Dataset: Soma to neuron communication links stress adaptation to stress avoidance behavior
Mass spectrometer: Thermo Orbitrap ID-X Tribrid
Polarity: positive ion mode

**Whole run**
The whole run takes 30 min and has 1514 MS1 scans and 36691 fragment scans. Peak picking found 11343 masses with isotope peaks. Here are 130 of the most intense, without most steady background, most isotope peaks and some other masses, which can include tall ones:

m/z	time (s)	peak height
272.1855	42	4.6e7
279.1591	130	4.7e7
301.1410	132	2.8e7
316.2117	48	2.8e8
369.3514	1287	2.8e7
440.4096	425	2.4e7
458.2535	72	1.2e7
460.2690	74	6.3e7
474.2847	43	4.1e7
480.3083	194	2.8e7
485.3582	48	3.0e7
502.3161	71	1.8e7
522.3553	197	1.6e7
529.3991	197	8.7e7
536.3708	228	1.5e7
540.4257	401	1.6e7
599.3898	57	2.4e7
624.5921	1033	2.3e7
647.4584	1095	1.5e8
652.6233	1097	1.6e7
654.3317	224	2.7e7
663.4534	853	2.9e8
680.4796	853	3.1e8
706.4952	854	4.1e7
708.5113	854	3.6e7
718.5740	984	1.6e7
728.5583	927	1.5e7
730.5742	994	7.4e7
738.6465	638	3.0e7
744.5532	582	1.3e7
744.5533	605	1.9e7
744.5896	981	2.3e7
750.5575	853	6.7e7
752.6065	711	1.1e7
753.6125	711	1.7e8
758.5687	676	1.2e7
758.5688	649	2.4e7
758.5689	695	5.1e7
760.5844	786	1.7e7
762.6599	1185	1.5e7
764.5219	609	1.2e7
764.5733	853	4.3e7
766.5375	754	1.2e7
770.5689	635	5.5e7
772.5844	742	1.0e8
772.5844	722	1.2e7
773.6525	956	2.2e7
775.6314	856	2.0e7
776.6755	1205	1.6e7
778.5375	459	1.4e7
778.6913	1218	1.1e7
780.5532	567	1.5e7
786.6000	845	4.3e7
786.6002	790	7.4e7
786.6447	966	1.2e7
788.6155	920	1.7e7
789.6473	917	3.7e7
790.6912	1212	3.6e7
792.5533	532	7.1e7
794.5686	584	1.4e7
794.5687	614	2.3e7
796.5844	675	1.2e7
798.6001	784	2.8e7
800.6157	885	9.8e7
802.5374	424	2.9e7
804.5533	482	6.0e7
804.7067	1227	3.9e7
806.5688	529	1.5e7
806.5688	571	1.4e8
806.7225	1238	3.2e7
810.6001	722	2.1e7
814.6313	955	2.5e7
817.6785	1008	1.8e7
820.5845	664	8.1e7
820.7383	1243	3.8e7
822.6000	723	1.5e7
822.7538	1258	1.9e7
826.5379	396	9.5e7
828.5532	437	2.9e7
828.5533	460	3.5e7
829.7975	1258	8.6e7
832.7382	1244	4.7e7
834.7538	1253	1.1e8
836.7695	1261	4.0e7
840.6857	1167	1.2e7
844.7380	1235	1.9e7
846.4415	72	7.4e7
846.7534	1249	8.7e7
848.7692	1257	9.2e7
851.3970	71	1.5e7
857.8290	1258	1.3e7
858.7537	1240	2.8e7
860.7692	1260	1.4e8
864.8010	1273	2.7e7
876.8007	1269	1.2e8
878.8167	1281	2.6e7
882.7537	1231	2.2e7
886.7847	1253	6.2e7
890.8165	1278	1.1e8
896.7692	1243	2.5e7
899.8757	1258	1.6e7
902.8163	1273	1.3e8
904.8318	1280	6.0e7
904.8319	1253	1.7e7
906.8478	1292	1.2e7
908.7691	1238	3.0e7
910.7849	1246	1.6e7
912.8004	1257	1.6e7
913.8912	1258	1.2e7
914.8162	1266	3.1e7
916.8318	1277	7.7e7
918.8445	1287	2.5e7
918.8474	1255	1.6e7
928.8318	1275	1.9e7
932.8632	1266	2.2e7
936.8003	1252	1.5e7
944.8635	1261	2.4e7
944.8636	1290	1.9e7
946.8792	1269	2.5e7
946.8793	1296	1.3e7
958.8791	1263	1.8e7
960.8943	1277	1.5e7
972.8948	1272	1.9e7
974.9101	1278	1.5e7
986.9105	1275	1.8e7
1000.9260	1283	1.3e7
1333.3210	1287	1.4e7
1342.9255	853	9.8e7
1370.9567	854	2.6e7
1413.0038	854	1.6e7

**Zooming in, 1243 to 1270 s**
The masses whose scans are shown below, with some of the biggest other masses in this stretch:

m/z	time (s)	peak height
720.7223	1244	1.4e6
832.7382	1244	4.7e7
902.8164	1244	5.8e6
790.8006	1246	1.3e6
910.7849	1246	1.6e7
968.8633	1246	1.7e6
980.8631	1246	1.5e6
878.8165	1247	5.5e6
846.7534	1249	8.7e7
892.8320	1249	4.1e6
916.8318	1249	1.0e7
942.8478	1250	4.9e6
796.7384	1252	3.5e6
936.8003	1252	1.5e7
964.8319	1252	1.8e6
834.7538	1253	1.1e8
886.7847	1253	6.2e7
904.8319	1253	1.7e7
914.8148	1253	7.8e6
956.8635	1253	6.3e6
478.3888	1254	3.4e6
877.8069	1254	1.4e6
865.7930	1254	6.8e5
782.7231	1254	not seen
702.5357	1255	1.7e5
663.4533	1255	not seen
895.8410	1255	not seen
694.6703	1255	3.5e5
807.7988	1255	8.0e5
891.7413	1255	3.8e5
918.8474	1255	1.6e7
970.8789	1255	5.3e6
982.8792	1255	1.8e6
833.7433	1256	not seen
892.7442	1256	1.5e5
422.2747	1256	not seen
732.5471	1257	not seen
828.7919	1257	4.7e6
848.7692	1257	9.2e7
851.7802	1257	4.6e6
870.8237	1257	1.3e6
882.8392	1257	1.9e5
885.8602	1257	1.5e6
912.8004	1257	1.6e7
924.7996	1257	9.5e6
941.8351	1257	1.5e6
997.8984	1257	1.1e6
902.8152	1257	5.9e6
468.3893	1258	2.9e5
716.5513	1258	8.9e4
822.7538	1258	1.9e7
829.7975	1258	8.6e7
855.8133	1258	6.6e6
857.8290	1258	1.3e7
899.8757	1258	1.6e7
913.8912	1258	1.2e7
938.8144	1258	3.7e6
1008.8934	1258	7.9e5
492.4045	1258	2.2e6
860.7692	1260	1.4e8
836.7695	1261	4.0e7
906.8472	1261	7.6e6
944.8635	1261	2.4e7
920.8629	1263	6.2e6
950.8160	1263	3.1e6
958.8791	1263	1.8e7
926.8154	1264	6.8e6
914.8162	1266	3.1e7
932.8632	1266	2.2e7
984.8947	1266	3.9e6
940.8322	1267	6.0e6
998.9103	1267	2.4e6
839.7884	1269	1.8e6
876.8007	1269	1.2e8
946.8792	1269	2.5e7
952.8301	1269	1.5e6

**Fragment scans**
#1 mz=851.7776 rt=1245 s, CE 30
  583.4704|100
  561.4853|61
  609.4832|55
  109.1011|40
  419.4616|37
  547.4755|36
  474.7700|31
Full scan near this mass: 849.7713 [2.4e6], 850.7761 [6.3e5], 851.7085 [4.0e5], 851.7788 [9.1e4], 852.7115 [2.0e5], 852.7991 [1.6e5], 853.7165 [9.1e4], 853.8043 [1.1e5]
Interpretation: Best ion formula, uncertain: C52H103N2O6+. Another ion of the same compound would help confirm this. The spectrum may be mixed.

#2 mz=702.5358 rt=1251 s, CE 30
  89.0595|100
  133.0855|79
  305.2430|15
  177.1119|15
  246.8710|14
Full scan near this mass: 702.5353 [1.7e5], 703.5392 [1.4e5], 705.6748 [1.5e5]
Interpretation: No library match. No confident formula. By mass alone: 133.0855 C6H13O3+, 89.0595 C4H9O2+. Possible markers: 133.0855 (polyethylene glycol unit), 89.0595 (polyethylene glycol unit).

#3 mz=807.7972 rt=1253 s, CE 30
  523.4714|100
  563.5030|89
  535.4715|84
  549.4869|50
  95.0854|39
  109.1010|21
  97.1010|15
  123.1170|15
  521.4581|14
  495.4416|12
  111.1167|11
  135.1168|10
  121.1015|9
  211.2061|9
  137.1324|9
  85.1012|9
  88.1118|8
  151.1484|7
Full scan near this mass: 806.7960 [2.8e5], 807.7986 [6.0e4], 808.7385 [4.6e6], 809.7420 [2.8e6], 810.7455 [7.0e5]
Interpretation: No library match. No confident formula. By mass alone: 137.1324 C10H17+, 135.1168 C10H15+, 123.1170 C9H15+, 111.1167 C8H15+, 109.1010 C8H13+, 97.1010 C7H13+, 95.0854 C7H11+, 88.1118 C5H14N+, 85.1012 C6H13+.

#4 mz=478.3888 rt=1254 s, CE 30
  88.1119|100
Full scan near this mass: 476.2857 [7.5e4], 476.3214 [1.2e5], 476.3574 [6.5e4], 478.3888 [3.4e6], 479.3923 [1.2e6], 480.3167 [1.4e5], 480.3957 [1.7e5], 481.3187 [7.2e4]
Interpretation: Best ion formula, uncertain: C29H52NO4+. Confidence 0.84. Likely class: Steroids and steroid derivatives.
Peaks:
  88.1119 = C5H14N+

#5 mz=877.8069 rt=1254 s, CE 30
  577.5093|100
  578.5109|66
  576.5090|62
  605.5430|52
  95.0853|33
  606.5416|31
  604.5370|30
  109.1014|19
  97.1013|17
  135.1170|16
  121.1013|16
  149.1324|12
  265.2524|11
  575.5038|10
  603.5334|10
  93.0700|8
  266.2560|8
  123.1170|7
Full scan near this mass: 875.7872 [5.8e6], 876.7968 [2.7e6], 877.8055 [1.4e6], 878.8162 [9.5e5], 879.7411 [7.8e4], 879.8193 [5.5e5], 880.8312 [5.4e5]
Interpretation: Best ion formula, uncertain: C55H106NO6+. What was isolated is the M+1 isotope of that ion.

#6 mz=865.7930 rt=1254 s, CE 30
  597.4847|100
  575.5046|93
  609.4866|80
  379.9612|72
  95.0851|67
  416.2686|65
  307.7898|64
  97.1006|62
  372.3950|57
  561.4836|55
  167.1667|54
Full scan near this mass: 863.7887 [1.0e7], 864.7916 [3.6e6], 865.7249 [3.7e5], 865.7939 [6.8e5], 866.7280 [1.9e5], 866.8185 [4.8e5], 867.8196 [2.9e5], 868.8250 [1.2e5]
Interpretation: The ion is C53H105N2O6+. Another ion of the same compound would help confirm this.

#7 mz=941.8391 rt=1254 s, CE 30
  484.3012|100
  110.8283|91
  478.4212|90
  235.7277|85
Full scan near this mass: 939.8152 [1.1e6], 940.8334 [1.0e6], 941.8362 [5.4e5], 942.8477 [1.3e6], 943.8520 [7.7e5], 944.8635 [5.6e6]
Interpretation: Best ion formula, uncertain: C60H110NO6+. What was isolated is the M+1 isotope of that ion.

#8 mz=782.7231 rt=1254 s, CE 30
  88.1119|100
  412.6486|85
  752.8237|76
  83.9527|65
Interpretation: The ion is C48H96NO6+. Some main peaks are unassigned, so the spectrum may be mixed.

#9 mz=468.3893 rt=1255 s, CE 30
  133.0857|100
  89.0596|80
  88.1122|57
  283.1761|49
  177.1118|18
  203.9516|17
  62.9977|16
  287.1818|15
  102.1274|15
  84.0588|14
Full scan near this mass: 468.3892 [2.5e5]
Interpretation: Best ion formula, uncertain: C24H54NO7+. Confidence 0.77.

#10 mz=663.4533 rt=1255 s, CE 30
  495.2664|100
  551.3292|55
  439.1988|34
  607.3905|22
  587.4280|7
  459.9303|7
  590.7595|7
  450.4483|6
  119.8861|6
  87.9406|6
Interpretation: Likely Tris(2,4-di-tert-butylphenyl)phosphate, CC(C)(C)c1ccc(OP(=O)(Oc2ccc(C(C)(C)C)cc2C(C)(C)C)Oc2ccc(C(C)(C)C)cc2C(C)(C)C)c(C(C)(C)C)c1 (C42H63O4P, [M+H]+). Confidence 0.79.
Structure candidates for C42H63O4P [M+H]+, most likely first:
  Tris(2,4-di-tert-butylphenyl)phosphate, CC(C)(C)c1ccc(OP(=O)(Oc2ccc(C(C)(C)C)cc2C(C)(C)C)Oc2ccc(C(C)(C)C)cc2C(C)(C)C)c(C(C)(C)C)c1, p=79%
  tris(3,5-ditert-butylphenyl) phosphate, CC(C)(C)c1cc(OP(=O)(Oc2cc(C(C)(C)C)cc(C(C)(C)C)c2)Oc2cc(C(C)(C)C)cc(C(C)(C)C)c2)cc(C(C)(C)C)c1, p=4%
  other, p=17%
Peaks:
  495.2664 = C30H40O4P+ loss of C12H24
  607.3905 = C38H56O4P+ loss of C4H8

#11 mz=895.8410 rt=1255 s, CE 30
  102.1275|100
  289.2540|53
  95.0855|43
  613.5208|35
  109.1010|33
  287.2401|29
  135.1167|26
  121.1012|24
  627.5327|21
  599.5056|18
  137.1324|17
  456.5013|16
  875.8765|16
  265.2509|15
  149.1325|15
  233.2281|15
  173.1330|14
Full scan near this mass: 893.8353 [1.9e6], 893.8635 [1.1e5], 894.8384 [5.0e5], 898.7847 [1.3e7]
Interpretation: Best ion formula, uncertain: C55H111N2O6+. Another ion of the same compound would help confirm this. Confidence 0.63.
Peaks:
  95.0855 = C7H11+
  102.1275 = C6H16N+
  109.1010 = C8H13+
  121.1012 = C9H13+
  135.1167 = C10H15+
  137.1324 = C10H17+
  149.1325 = C11H17+
  173.1330 = C13H17+

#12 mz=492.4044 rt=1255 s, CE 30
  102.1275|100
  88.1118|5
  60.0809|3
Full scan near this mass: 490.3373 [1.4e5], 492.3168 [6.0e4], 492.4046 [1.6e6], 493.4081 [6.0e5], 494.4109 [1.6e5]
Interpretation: Best ion formula, uncertain: C30H54NO4+. Confidence 0.72.
Peaks:
  88.1118 = C5H14N+
  102.1275 = C6H16N+

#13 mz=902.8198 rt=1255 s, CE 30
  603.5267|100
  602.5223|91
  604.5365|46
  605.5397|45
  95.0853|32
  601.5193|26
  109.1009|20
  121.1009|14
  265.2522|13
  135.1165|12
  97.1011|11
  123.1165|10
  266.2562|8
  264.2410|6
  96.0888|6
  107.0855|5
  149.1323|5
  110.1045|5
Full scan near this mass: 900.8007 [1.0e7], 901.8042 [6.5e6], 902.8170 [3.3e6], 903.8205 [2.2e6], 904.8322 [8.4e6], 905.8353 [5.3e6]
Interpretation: The ion is C57H108NO6+. A better scan would help confirm this.

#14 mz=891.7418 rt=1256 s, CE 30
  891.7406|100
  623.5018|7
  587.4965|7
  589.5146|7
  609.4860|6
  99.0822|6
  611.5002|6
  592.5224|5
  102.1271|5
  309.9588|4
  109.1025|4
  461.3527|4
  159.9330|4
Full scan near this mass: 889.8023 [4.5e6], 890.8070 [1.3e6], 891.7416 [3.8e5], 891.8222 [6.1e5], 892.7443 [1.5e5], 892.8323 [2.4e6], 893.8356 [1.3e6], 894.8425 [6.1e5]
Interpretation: The ion is C56H100NaO6+. A better scan would help confirm this. The spectrum may be mixed.

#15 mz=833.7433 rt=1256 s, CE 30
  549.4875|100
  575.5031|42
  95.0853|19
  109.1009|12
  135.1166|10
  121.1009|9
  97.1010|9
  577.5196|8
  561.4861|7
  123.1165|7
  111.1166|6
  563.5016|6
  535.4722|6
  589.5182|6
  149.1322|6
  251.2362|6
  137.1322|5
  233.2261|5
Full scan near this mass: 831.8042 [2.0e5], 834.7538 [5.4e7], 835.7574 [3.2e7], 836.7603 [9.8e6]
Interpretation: Best ion formula, uncertain: C52H98NO6+.

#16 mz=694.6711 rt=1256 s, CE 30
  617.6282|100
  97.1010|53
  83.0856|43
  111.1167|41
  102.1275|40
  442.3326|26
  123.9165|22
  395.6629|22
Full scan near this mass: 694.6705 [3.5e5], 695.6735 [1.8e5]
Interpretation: The ion is C44H88NO4+. Confidence 0.98.
Peaks:
  83.0856 = C6H11+
  97.1010 = C7H13+
  111.1167 = C8H15+

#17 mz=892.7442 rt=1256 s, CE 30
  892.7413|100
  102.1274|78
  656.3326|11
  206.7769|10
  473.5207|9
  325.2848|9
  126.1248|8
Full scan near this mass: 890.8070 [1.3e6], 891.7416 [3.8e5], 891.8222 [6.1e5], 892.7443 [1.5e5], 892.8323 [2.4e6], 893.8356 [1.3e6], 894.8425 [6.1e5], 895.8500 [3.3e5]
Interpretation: Best ion formula, uncertain: C56H100NaO6+. What was isolated is the M+1 isotope of that ion. The spectrum may be mixed.

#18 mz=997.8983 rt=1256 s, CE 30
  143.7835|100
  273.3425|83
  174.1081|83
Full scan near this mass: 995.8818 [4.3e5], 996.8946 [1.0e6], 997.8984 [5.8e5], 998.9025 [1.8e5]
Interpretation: Best ion formula, uncertain: C64H118NO6+. What was isolated is the M+1 isotope of that ion.

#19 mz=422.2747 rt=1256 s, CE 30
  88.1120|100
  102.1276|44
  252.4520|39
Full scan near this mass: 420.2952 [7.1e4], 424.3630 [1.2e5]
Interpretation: Best ion formula, uncertain: C20H40NO8+. Another ion of the same compound would help confirm this. Confidence 0.77.
Peaks:
  88.1120 = C5H14N+
  102.1276 = C6H16N+

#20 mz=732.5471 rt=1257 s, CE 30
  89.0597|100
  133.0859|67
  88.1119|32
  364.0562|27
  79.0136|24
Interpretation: Best ion formula, uncertain: C36H78NO13+. Confidence 0.71.
Peaks:
  89.0597 = C4H9O2+
  133.0859 = C6H13O3+

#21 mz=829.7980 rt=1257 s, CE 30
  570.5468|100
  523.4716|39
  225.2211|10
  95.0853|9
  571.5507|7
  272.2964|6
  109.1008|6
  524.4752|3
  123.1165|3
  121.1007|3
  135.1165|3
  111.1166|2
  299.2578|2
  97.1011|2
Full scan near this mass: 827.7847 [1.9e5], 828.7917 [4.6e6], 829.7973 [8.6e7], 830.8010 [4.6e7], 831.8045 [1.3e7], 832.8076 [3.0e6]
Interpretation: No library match. No confident formula. By mass alone: 109.1008 C8H13+, 95.0853 C7H11+.

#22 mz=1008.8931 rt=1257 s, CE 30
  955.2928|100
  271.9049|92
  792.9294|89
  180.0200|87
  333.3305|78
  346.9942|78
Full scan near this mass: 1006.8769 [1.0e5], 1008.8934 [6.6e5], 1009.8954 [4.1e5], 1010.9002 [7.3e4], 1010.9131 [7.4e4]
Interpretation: Best ion formula, uncertain: C65H118NO6+. A better scan would help confirm this. Some main peaks are unassigned, so the spectrum may be mixed.

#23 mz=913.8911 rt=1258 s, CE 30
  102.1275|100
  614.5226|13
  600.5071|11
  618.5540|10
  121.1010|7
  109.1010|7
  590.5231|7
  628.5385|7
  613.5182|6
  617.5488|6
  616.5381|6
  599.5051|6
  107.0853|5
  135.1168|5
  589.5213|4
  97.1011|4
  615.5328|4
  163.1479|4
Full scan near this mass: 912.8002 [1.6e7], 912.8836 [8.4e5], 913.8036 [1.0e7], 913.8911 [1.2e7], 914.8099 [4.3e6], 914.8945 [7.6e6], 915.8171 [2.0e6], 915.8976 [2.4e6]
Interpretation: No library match. No confident formula. By mass alone: 121.1010 C9H13+, 109.1010 C8H13+, 102.1275 C6H16N+.

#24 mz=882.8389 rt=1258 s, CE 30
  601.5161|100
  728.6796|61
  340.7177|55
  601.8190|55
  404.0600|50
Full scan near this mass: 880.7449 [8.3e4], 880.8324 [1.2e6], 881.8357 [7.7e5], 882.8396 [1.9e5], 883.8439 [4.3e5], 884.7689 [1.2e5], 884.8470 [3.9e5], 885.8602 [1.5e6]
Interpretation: Best ion formula, uncertain: C55H110NO6+. What was isolated is the M+2 isotope of that ion.

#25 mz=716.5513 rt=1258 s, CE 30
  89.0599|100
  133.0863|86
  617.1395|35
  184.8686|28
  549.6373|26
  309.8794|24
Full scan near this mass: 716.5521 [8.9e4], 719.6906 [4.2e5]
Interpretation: Best ion formula, uncertain: C36H78NO12+. Confidence 0.66.
Peaks:
  89.0599 = C4H9O2+
  133.0863 = C6H13O3+

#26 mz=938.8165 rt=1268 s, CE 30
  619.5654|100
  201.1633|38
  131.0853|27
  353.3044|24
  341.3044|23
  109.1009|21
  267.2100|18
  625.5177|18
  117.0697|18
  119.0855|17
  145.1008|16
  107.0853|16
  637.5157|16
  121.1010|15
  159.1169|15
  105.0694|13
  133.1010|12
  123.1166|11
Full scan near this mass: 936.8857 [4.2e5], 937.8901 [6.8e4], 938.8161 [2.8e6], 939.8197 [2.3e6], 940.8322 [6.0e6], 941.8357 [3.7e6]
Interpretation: Likely formula C60H104O6 ([M+NH4]+, ion C60H108NO6+). Confidence 1.00.
Peaks:
  105.0694 = C8H9+
  107.0853 = C8H11+
  109.1009 = C8H13+
  117.0697 = C9H9+
  119.0855 = C9H11+
  121.1010 = C9H13+
  123.1166 = C9H15+
  131.0853 = C10H11+
  133.1010 = C10H13+
  145.1008 = C11H13+
  159.1169 = C12H15+
  201.1633 = C15H21+
  267.2100 = C20H27+
  341.3044 = C21H41O3+
  353.3044 = C22H41O3+
  619.5654 = C40H75O4+
  625.5177 = C41H69O4+

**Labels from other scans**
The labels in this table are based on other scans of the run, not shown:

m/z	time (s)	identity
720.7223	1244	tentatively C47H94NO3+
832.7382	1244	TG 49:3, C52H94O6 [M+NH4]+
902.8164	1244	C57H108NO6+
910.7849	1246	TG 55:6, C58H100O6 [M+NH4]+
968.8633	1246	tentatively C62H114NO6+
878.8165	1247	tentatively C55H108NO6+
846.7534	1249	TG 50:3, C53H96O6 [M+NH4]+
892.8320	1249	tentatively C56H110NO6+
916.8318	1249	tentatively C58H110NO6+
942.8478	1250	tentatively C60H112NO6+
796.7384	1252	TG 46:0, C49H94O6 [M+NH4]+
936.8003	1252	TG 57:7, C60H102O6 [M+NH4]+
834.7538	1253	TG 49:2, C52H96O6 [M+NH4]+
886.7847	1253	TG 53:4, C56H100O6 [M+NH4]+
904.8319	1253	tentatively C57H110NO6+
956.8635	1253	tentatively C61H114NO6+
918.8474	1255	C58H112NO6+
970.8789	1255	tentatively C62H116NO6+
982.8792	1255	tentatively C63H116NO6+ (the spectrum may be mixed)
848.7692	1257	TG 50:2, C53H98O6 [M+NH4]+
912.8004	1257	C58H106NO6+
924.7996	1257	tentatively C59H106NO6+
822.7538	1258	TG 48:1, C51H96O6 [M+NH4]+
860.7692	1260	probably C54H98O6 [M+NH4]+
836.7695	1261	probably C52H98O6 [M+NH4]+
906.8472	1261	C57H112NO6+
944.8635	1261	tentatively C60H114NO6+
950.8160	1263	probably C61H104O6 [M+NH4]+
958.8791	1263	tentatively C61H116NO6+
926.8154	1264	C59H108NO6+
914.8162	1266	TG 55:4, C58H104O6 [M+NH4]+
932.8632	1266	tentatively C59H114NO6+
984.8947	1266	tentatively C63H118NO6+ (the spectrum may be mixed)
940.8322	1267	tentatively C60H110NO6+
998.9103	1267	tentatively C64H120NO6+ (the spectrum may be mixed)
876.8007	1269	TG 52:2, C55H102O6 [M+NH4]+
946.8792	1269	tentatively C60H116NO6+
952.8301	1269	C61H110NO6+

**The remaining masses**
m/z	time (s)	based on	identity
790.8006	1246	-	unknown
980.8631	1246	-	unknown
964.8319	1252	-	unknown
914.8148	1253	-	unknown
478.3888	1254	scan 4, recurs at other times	tentatively C29H52NO4+ (perhaps background, or a peak's tail)
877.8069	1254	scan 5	perhaps an isotope peak of C55H106NO6+
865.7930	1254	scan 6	probably C53H105N2O6+
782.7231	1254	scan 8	probably C48H96NO6+ (the spectrum may be mixed) (not in the survey scan, so doubtful)
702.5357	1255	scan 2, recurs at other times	unknown (perhaps background, or a peak's tail)
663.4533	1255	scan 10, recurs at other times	likely Tris(2,4-di-tert-butylphenyl)phosphate, C42H63O4P [M+H]+, usually a lab contaminant (not in the survey scan, so doubtful) (perhaps background, or a peak's tail)
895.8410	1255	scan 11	tentatively C55H111N2O6+ (not in the survey scan, so doubtful)
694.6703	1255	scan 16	C44H88NO4+
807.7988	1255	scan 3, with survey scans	probably an isotope peak of 806.7958
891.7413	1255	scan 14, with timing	probably [M+Na]+ of the molecule that gives 886.7847 (TG 53:4)
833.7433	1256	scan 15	perhaps an isotope peak of C52H98NO6+ (not in the survey scan, so doubtful)
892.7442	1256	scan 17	perhaps an isotope peak of C56H100NaO6+
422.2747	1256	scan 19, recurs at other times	tentatively C20H40NO8+ (not in the survey scan, so doubtful) (perhaps background, or a peak's tail)
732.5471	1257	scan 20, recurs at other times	tentatively C36H78NO13+ (not in the survey scan, so doubtful) (perhaps background, or a peak's tail)
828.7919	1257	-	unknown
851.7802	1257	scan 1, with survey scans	probably an isotope peak of 848.7692, and not the ion that its scan alone suggests
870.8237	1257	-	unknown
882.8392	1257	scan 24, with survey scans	probably an isotope peak of 881.8351
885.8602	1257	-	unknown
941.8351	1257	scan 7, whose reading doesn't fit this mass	unknown
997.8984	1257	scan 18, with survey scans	probably an isotope peak of 996.8939
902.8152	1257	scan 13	probably C57H108NO6+
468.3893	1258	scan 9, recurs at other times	tentatively C24H54NO7+ (perhaps background, or a peak's tail)
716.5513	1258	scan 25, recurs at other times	tentatively C36H78NO12+ (perhaps background, or a peak's tail)
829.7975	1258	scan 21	unknown
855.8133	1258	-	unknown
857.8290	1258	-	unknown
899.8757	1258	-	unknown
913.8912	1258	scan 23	unknown
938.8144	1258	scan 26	probably C60H104O6 [M+NH4]+
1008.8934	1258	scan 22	tentatively C65H118NO6+ (the spectrum may be mixed)
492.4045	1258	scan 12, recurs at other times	tentatively C30H54NO4+ (perhaps background, or a peak's tail)
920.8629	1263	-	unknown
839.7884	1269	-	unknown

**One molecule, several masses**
- At 1253 s, 2 masses probably come from one molecule, TG 53:4 (C56H100O6): 886.7847 [M+NH4]+ and 891.7413 [M+Na]+.